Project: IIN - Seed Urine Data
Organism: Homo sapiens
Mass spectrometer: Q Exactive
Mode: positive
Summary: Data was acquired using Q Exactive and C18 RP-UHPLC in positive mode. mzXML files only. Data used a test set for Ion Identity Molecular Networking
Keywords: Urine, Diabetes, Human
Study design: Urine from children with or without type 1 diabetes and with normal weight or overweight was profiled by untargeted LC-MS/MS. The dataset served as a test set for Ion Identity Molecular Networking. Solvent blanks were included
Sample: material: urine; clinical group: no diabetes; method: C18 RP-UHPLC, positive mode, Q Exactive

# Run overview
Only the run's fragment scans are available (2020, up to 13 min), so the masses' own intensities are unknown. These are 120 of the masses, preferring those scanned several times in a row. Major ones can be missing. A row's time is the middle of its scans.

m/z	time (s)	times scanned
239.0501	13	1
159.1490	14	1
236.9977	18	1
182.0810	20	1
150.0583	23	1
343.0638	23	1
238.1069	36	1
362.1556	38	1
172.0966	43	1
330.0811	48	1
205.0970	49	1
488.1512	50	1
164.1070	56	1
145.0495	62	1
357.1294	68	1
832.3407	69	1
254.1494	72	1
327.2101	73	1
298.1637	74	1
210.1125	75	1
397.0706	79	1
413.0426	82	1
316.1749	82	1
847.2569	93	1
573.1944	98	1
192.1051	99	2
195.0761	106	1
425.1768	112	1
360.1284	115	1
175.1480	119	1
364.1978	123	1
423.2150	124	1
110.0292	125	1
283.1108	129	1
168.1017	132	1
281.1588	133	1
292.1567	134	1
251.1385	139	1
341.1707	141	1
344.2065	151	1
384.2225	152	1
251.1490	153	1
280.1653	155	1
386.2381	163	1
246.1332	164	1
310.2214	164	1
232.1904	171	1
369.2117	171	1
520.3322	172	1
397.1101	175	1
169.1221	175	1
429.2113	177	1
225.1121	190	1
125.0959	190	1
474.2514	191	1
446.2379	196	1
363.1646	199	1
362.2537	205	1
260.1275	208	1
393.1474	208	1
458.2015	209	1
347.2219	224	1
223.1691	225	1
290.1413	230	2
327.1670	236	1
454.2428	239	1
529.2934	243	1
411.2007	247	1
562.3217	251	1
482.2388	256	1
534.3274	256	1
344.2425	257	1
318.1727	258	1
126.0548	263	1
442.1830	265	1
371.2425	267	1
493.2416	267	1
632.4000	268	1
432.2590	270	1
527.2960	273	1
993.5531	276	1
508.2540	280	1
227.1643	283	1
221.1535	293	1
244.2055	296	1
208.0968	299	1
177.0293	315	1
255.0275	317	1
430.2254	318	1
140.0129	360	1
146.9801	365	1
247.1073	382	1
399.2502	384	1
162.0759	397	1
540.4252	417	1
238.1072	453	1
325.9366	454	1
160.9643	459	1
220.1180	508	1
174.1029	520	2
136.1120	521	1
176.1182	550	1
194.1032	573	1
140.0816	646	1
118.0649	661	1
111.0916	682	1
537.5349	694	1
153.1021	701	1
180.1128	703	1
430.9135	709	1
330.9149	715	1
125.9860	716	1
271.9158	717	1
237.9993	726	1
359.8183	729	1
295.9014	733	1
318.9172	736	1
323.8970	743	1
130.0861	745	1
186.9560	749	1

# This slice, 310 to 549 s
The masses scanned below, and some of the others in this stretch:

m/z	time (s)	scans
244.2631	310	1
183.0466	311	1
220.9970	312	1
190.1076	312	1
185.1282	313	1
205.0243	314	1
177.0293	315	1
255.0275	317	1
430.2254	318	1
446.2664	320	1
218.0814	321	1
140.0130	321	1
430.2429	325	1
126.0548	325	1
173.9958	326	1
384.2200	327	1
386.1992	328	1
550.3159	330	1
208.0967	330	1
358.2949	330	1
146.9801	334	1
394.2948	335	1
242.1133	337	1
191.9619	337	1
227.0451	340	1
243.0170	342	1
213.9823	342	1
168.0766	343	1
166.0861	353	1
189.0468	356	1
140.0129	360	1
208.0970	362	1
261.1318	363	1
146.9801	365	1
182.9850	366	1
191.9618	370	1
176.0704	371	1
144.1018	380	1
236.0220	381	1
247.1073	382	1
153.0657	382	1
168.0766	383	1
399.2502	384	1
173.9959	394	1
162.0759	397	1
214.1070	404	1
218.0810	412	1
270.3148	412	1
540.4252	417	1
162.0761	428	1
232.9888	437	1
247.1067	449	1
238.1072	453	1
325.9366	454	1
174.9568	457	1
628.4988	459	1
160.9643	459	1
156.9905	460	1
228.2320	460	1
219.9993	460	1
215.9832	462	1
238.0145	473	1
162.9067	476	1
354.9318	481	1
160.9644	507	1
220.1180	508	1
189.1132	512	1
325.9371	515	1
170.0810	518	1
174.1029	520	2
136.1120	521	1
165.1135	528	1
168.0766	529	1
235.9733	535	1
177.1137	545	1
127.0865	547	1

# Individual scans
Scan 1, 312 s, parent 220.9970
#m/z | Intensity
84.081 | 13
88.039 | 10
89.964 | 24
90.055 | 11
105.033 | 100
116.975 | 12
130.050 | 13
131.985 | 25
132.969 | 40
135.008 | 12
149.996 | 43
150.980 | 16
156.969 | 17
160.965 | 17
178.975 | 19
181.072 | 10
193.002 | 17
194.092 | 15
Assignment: Probably not a sample metabolite as such: iron adduct ion, FeC3H9N4O4+. Confidence 0.84.

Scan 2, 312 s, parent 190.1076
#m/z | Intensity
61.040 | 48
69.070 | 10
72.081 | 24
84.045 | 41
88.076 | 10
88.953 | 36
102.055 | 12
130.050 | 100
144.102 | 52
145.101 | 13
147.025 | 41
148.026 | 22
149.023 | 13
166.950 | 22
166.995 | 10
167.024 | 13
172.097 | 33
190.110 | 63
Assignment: Mass differences fit H2O to 172.097, CH2O2 to 144.102. Low-mass fragments fit 144.102 C7H14NO2+, 130.050 C5H8NO3+, 102.055 C4H8NO2+, 88.076 C4H10NO+, 84.045 C4H6NO+, 72.081 C4H10N+, 69.070 C5H9+. Formula: undetermined. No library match.

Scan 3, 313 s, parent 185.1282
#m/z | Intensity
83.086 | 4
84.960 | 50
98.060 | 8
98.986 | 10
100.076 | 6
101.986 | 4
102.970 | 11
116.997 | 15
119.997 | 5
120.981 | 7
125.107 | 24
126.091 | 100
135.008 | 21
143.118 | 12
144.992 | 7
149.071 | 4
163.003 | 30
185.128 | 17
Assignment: C9H17N2O2+; most likely C9H16N2O2 as [M+H]+. No structure assigned.

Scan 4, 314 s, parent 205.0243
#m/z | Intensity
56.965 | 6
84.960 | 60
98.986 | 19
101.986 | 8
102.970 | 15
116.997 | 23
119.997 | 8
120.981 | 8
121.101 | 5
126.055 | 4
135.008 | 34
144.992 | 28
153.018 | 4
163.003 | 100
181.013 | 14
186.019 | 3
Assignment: Probably not a sample metabolite as such: calcium adduct ion, CaC3H9N4O4+. Confidence 0.82.

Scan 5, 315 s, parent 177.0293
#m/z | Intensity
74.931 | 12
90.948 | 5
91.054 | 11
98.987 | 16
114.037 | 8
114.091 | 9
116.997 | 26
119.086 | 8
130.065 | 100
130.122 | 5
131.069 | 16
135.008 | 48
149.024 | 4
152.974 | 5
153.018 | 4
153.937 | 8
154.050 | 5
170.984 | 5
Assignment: Formula: undetermined. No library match.

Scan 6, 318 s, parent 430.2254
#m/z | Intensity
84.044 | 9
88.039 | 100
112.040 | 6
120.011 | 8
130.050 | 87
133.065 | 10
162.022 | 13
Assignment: Ranked ion formulas (unconfirmed): C21H36NO6S+, score 0.78. Assuming C21H36NO6S+: peaks explained: 162.022 C5H8NO3S+, 133.065 C9H9O+, 130.050 C5H8NO3+, 120.011 C3H6NO2S+, 112.040 C5H6NO2+, 88.039 C3H6NO2+, 84.044 C4H6NO+. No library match.

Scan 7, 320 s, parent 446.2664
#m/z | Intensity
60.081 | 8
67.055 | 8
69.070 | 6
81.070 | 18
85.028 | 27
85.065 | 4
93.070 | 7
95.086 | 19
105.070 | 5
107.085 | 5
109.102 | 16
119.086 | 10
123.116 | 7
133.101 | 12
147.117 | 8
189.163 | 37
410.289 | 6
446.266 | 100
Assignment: Ranked ion formulas (unconfirmed): C22H41NO6P+, score 0.53; C29H36NO3+, score 0.10. The first would be C22H40NO6P as [M+H]+. Assuming C22H41NO6P+: assigned product ions: 189.163 C14H21+, 147.117 C11H15+, 133.101 C10H13+, 123.116 C9H15+, 119.086 C9H11+, 109.102 C8H13+, 107.085 C8H11+, 105.070 C8H9+, 95.086 C7H11+, 93.070 C7H9+, 85.065 C5H9O+, 85.028 C4H5O2+, 81.070 C6H9+, 69.070 C5H9+, 67.055 C5H7+, 60.081 C3H10N+. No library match.

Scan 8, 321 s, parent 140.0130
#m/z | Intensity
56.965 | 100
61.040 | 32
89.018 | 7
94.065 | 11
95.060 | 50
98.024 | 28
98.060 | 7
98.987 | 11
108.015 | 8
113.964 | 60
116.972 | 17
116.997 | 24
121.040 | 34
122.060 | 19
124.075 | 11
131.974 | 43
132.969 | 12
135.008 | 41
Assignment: Formula: undetermined. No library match.

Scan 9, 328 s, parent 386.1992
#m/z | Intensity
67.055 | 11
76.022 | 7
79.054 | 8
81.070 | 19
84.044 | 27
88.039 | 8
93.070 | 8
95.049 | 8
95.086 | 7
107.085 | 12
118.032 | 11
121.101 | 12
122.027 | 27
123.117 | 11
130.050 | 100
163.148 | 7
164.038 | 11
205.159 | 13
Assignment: C19H32NO5S+; most likely C19H31NO5S as [M+H]+. No structure assigned. Confidence 0.81.
Fragment ions:
  m/z 67.055 C5H7+
  m/z 76.022 C2H6NS+
  m/z 79.054 C6H7+
  m/z 81.070 C6H9+
  m/z 84.044 C4H6NO+
  m/z 88.039 C3H6NO2+
  m/z 93.070 C7H9+
  m/z 95.049 C6H7O+
  m/z 95.086 C7H11+
  m/z 107.085 C8H11+
  m/z 118.032 C4H8NOS+
  m/z 121.101 C9H13+
  m/z 122.027 C3H8NO2S+
  m/z 123.117 C9H15+
  m/z 130.050 C5H8NO3+
  m/z 163.148 C12H19+
  m/z 164.038 C5H10NO3S+
  m/z 205.159 C14H21O+ (loss of C5H11NO4S)

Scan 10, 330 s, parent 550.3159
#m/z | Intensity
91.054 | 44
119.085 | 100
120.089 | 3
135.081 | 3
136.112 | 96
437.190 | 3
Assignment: Ranked ion formulas (unconfirmed): C33H44NO6+, score 0.66. Assuming C33H44NO6+: fragment formulas: 136.112 C9H14N+, 119.085 C9H11+, 91.054 C7H7+. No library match.

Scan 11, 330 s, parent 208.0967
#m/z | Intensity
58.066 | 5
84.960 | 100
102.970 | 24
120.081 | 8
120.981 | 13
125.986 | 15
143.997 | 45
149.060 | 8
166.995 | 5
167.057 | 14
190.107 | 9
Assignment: Probably not a sample metabolite as such: calcium adduct ion, CaC5H18N3O3+. Confidence 0.60.

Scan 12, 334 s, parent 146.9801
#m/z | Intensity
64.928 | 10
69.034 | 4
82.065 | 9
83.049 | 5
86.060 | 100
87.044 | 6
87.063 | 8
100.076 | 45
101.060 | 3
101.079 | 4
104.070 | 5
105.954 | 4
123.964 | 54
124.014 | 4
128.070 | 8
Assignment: Formula: undetermined. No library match.

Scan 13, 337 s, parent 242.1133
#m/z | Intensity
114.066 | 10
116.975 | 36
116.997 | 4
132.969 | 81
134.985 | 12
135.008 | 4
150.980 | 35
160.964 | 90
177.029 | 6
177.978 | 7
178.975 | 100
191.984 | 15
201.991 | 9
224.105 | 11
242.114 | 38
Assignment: Likely inorganic or metal-containing ion. Confidence 0.80.

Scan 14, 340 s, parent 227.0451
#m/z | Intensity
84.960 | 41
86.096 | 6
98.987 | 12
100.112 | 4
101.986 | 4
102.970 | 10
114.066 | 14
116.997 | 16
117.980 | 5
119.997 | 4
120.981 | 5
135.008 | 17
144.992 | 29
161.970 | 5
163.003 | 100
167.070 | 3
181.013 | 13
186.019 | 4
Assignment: Formula: undetermined. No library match.

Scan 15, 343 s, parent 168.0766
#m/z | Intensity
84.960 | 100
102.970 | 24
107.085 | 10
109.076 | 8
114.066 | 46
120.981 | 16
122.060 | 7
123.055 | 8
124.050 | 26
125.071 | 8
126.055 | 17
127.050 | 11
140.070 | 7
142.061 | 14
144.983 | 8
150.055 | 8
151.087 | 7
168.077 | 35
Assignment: Tentative composition C7H10N3O2+.

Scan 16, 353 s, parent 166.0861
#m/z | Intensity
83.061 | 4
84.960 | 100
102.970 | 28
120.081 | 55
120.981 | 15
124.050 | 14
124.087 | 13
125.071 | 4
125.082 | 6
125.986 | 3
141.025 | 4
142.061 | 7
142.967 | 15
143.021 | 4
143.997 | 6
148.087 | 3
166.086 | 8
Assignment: Likely Phenylalanine, NC(Cc1ccccc1)C(=O)O (C9H11NO2, [M+H]+). Much of the strong signal is not assigned to this ion.

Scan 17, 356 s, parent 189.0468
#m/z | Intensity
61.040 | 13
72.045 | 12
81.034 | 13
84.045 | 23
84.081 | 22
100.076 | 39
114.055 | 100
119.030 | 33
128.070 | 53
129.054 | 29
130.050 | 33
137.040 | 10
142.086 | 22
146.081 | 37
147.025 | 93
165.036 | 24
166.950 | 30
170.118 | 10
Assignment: Low-mass fragments fit 130.050 C5H8NO3+, 129.054 C6H9O3+, 128.070 C6H10NO2+, 114.055 C5H8NO2+. Formula: undetermined. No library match.

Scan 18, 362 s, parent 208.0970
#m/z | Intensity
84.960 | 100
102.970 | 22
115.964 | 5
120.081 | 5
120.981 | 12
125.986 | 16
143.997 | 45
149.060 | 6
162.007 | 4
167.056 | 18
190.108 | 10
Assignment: Probably not a sample metabolite as such: calcium adduct ion, CaC5H18N3O3+. Confidence 0.60.

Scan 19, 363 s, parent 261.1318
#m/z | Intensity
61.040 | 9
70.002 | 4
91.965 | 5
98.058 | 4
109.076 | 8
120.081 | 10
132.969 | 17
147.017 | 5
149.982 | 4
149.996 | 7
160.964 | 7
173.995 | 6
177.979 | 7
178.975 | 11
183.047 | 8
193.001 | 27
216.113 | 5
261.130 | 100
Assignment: Low-mass fragments fit 120.081 C8H10N+, 109.076 C6H9N2+. Formula: undetermined. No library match.

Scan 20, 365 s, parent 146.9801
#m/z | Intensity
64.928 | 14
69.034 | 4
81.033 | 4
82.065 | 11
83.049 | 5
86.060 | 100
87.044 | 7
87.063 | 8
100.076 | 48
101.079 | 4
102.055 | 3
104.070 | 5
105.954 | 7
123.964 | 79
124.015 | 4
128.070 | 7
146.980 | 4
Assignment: Formula: undetermined. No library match.

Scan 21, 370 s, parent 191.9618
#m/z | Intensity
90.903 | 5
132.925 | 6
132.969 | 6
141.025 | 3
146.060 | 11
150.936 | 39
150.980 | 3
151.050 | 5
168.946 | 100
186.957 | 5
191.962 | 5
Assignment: Probably not a sample metabolite as such: iron adduct ion, FeC3H7N3OCl+. Confidence 0.85.

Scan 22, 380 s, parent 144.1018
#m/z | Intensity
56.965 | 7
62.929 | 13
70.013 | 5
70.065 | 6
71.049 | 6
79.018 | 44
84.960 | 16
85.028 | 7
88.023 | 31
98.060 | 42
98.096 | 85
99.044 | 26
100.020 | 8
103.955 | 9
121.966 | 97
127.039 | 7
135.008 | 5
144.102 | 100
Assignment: The ion is C7H14NO2+. Confidence 0.95.
Fragment ions:
  m/z 70.065 C4H8N+ (loss of C3H6O2)
  m/z 71.049 C4H7O+ (loss of C3H7NO)
  m/z 79.018 C5H3O+
  m/z 85.028 C4H5O2+ (loss of C3H9N)
  m/z 98.060 C5H8NO+ (loss of C2H6O)
  m/z 98.096 C6H12N+ (loss of CH2O2)
  m/z 99.044 C5H7O2+ (loss of C2H7N)
  m/z 144.102 C7H14NO2+ precursor

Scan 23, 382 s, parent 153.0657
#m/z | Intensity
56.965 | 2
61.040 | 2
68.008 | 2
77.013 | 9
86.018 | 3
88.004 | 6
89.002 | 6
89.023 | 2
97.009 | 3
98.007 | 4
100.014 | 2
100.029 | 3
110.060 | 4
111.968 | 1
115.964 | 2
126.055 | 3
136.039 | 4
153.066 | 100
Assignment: Likely N1-Methyl-2-pyridone-5-carboxamide, Cn1cc(C(N)=O)ccc1=O (C7H8N2O2, [M+H]+).

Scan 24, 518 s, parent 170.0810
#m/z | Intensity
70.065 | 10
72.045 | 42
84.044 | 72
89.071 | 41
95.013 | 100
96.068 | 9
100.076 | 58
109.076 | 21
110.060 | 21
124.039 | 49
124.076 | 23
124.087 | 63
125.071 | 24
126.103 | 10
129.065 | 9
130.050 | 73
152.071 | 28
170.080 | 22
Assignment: The ion is C8H12NO3+. Confidence 1.00.
Fragment ions:
  m/z 70.065 C4H8N+ (loss of C4H4O3)
  m/z 72.045 C3H6NO+ (loss of C5H6O2)
  m/z 84.044 C4H6NO+ (loss of C4H6O2)
  m/z 95.013 C5H3O2+ (loss of C3H9NO)
  m/z 100.076 C5H10NO+ (loss of C3H2O2)
  m/z 110.060 C6H8NO+ (loss of C2H4O2)
  m/z 124.039 C6H6NO2+ (loss of C2H6O)
  m/z 124.076 C7H10NO+ (loss of CH2O2)
  m/z 130.050 C5H8NO3+ (loss of C3H4)
  m/z 152.071 C8H10NO2+ (loss of H2O)
  m/z 170.080 C8H12NO3+ precursor

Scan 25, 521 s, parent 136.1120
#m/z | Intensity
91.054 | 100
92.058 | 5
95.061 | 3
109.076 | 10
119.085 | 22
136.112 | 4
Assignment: The ion is C9H14N+. Confidence 1.00.
Fragment ions:
  m/z 91.054 C7H7+ (loss of C2H7N)
  m/z 119.085 C9H11+ (loss of NH3)
  m/z 136.112 C9H14N+ precursor

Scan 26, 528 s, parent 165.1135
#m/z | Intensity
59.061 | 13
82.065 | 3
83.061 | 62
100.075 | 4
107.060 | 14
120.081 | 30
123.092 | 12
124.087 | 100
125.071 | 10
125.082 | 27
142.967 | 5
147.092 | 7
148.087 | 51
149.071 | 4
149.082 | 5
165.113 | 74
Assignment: The ion is C8H13N4+. Confidence 1.00.
Fragment ions:
  m/z 59.061 C2H7N2+ (loss of C6H6N2)
  m/z 83.061 C4H7N2+ (loss of C4H6N2)
  m/z 107.060 C6H7N2+ (loss of C2H6N2)
  m/z 123.092 C7H11N2+ (loss of CH2N2)
  m/z 124.087 C6H10N3+ (loss of C2H3N)
  m/z 125.082 C5H9N4+ (loss of C3H4)
  m/z 148.087 C8H10N3+ (loss of NH3)
  m/z 149.082 C7H9N4+ (loss of CH4)
  m/z 165.113 C8H13N4+ precursor

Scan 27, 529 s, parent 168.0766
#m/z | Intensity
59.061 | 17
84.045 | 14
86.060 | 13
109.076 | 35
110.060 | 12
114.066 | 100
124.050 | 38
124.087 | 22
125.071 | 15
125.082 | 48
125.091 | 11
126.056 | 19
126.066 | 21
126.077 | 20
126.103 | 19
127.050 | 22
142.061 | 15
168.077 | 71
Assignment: The ion is C7H10N3O2+. Confidence 0.99.
Fragment ions:
  m/z 59.061 C2H7N2+ (loss of C5H3NO2)
  m/z 84.045 C4H6NO+ (loss of C3H4N2O)
  m/z 86.060 C4H8NO+ (loss of C3H2N2O)
  m/z 109.076 C6H9N2+ (loss of CHNO2)
  m/z 110.060 C6H8NO+ (loss of CH2N2O)
  m/z 114.066 C4H8N3O+ (loss of C3H2O)
  m/z 124.050 C5H6N3O+ (loss of C2H4O)
  m/z 124.087 C6H10N3+ (loss of CO2)
  m/z 125.071 C6H9N2O+ (loss of HNCO)
  m/z 126.066 C5H8N3O+ (loss of C2H2O)
  m/z 127.050 C5H7N2O2+ (loss of C2H3N)
  m/z 142.061 C5H8N3O2+ (loss of C2H2)
  m/z 168.077 C7H10N3O2+ precursor

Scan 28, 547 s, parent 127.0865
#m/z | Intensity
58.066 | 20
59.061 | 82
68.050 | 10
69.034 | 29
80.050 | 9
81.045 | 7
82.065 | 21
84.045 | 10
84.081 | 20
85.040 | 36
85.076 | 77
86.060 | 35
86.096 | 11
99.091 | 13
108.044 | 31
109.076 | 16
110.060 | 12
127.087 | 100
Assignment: The ion is C6H11N2O+. Confidence 0.99.
Fragment ions:
  m/z 58.066 C3H8N+ (loss of C3H3NO)
  m/z 59.061 C2H7N2+ (loss of C4H4O)
  m/z 68.050 C4H6N+ (loss of C2H5NO)
  m/z 69.034 C4H5O+ (loss of C2H6N2)
  m/z 80.050 C5H6N+ (loss of CH5NO)
  m/z 81.045 C4H5N2+ (loss of C2H6O)
  m/z 82.065 C5H8N+ (loss of CH3NO)
  m/z 84.045 C4H6NO+ (loss of C2H5N)
  m/z 84.081 C5H10N+ (loss of HNCO)
  m/z 85.040 C3H5N2O+ (loss of C3H6)
  m/z 85.076 C4H9N2+ (loss of C2H2O)
  m/z 86.060 C4H8NO+ (loss of C2H3N)
  m/z 99.091 C5H11N2+ (loss of CO)
  m/z 109.076 C6H9N2+ (loss of H2O)
  m/z 110.060 C6H8NO+ (loss of NH3)
  m/z 127.087 C6H11N2O+ precursor

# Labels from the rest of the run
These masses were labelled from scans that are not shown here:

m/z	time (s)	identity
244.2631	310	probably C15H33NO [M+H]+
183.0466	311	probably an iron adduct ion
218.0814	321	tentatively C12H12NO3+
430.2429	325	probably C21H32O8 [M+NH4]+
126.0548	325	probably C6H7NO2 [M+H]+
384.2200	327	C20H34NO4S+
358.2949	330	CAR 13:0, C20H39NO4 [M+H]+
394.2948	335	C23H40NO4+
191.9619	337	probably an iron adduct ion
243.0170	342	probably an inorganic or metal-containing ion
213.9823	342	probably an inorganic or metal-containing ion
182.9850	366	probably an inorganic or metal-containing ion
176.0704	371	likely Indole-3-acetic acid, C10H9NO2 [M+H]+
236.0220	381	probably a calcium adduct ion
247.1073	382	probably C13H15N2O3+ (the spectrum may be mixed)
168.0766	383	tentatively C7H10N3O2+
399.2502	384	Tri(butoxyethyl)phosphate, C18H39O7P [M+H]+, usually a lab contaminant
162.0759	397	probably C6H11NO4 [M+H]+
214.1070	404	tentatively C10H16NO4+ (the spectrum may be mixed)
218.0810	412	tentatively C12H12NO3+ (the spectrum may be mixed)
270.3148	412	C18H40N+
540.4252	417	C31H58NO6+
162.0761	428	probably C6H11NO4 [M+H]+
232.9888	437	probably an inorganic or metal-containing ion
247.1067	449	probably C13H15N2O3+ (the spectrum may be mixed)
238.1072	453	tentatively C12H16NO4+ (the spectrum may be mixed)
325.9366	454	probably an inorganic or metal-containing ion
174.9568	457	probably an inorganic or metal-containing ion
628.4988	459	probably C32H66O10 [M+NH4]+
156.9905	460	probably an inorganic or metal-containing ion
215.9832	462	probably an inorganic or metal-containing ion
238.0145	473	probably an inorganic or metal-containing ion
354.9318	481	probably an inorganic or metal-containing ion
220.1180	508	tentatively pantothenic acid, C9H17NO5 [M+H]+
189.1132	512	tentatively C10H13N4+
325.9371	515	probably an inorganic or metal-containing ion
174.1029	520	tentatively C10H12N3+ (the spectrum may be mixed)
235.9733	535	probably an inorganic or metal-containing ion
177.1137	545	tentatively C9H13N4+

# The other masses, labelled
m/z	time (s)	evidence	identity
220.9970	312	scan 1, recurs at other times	probably an iron adduct ion (perhaps background, or a peak's tail)
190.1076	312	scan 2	unlabelled
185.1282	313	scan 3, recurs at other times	probably C9H16N2O2 [M+H]+ (perhaps background, or a peak's tail)
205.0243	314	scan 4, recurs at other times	probably a calcium adduct ion (perhaps background, or a peak's tail)
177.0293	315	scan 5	unlabelled
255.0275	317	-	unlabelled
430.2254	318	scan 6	unlabelled
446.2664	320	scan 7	unlabelled
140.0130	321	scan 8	unlabelled
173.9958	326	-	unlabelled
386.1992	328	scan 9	probably C19H31NO5S [M+H]+
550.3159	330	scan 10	unlabelled
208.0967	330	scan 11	probably a calcium adduct ion
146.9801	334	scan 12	unlabelled
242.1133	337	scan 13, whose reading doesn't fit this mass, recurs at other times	unlabelled (perhaps background, or a peak's tail)
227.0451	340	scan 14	unlabelled
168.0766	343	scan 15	tentatively C7H10N3O2+
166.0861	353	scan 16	likely Phenylalanine, C9H11NO2 [M+H]+ (the spectrum may be mixed)
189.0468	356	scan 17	unlabelled
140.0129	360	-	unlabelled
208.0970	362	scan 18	probably a calcium adduct ion
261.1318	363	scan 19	unlabelled
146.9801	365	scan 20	unlabelled
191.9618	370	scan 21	probably an iron adduct ion
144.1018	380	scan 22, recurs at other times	C7H14NO2+ (perhaps background, or a peak's tail)
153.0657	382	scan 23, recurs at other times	likely N1-Methyl-2-pyridone-5-carboxamide, C7H8N2O2 [M+H]+ (perhaps background, or a peak's tail)
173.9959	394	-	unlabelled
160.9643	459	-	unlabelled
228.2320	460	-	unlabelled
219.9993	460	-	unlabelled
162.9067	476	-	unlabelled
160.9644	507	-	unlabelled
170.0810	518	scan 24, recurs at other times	C8H12NO3+ (perhaps background, or a peak's tail)
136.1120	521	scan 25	C9H14N+
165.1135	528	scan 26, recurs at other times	C8H13N4+ (perhaps background, or a peak's tail)
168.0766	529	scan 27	C7H10N3O2+
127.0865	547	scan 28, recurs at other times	C6H11N2O+ (perhaps background, or a peak's tail)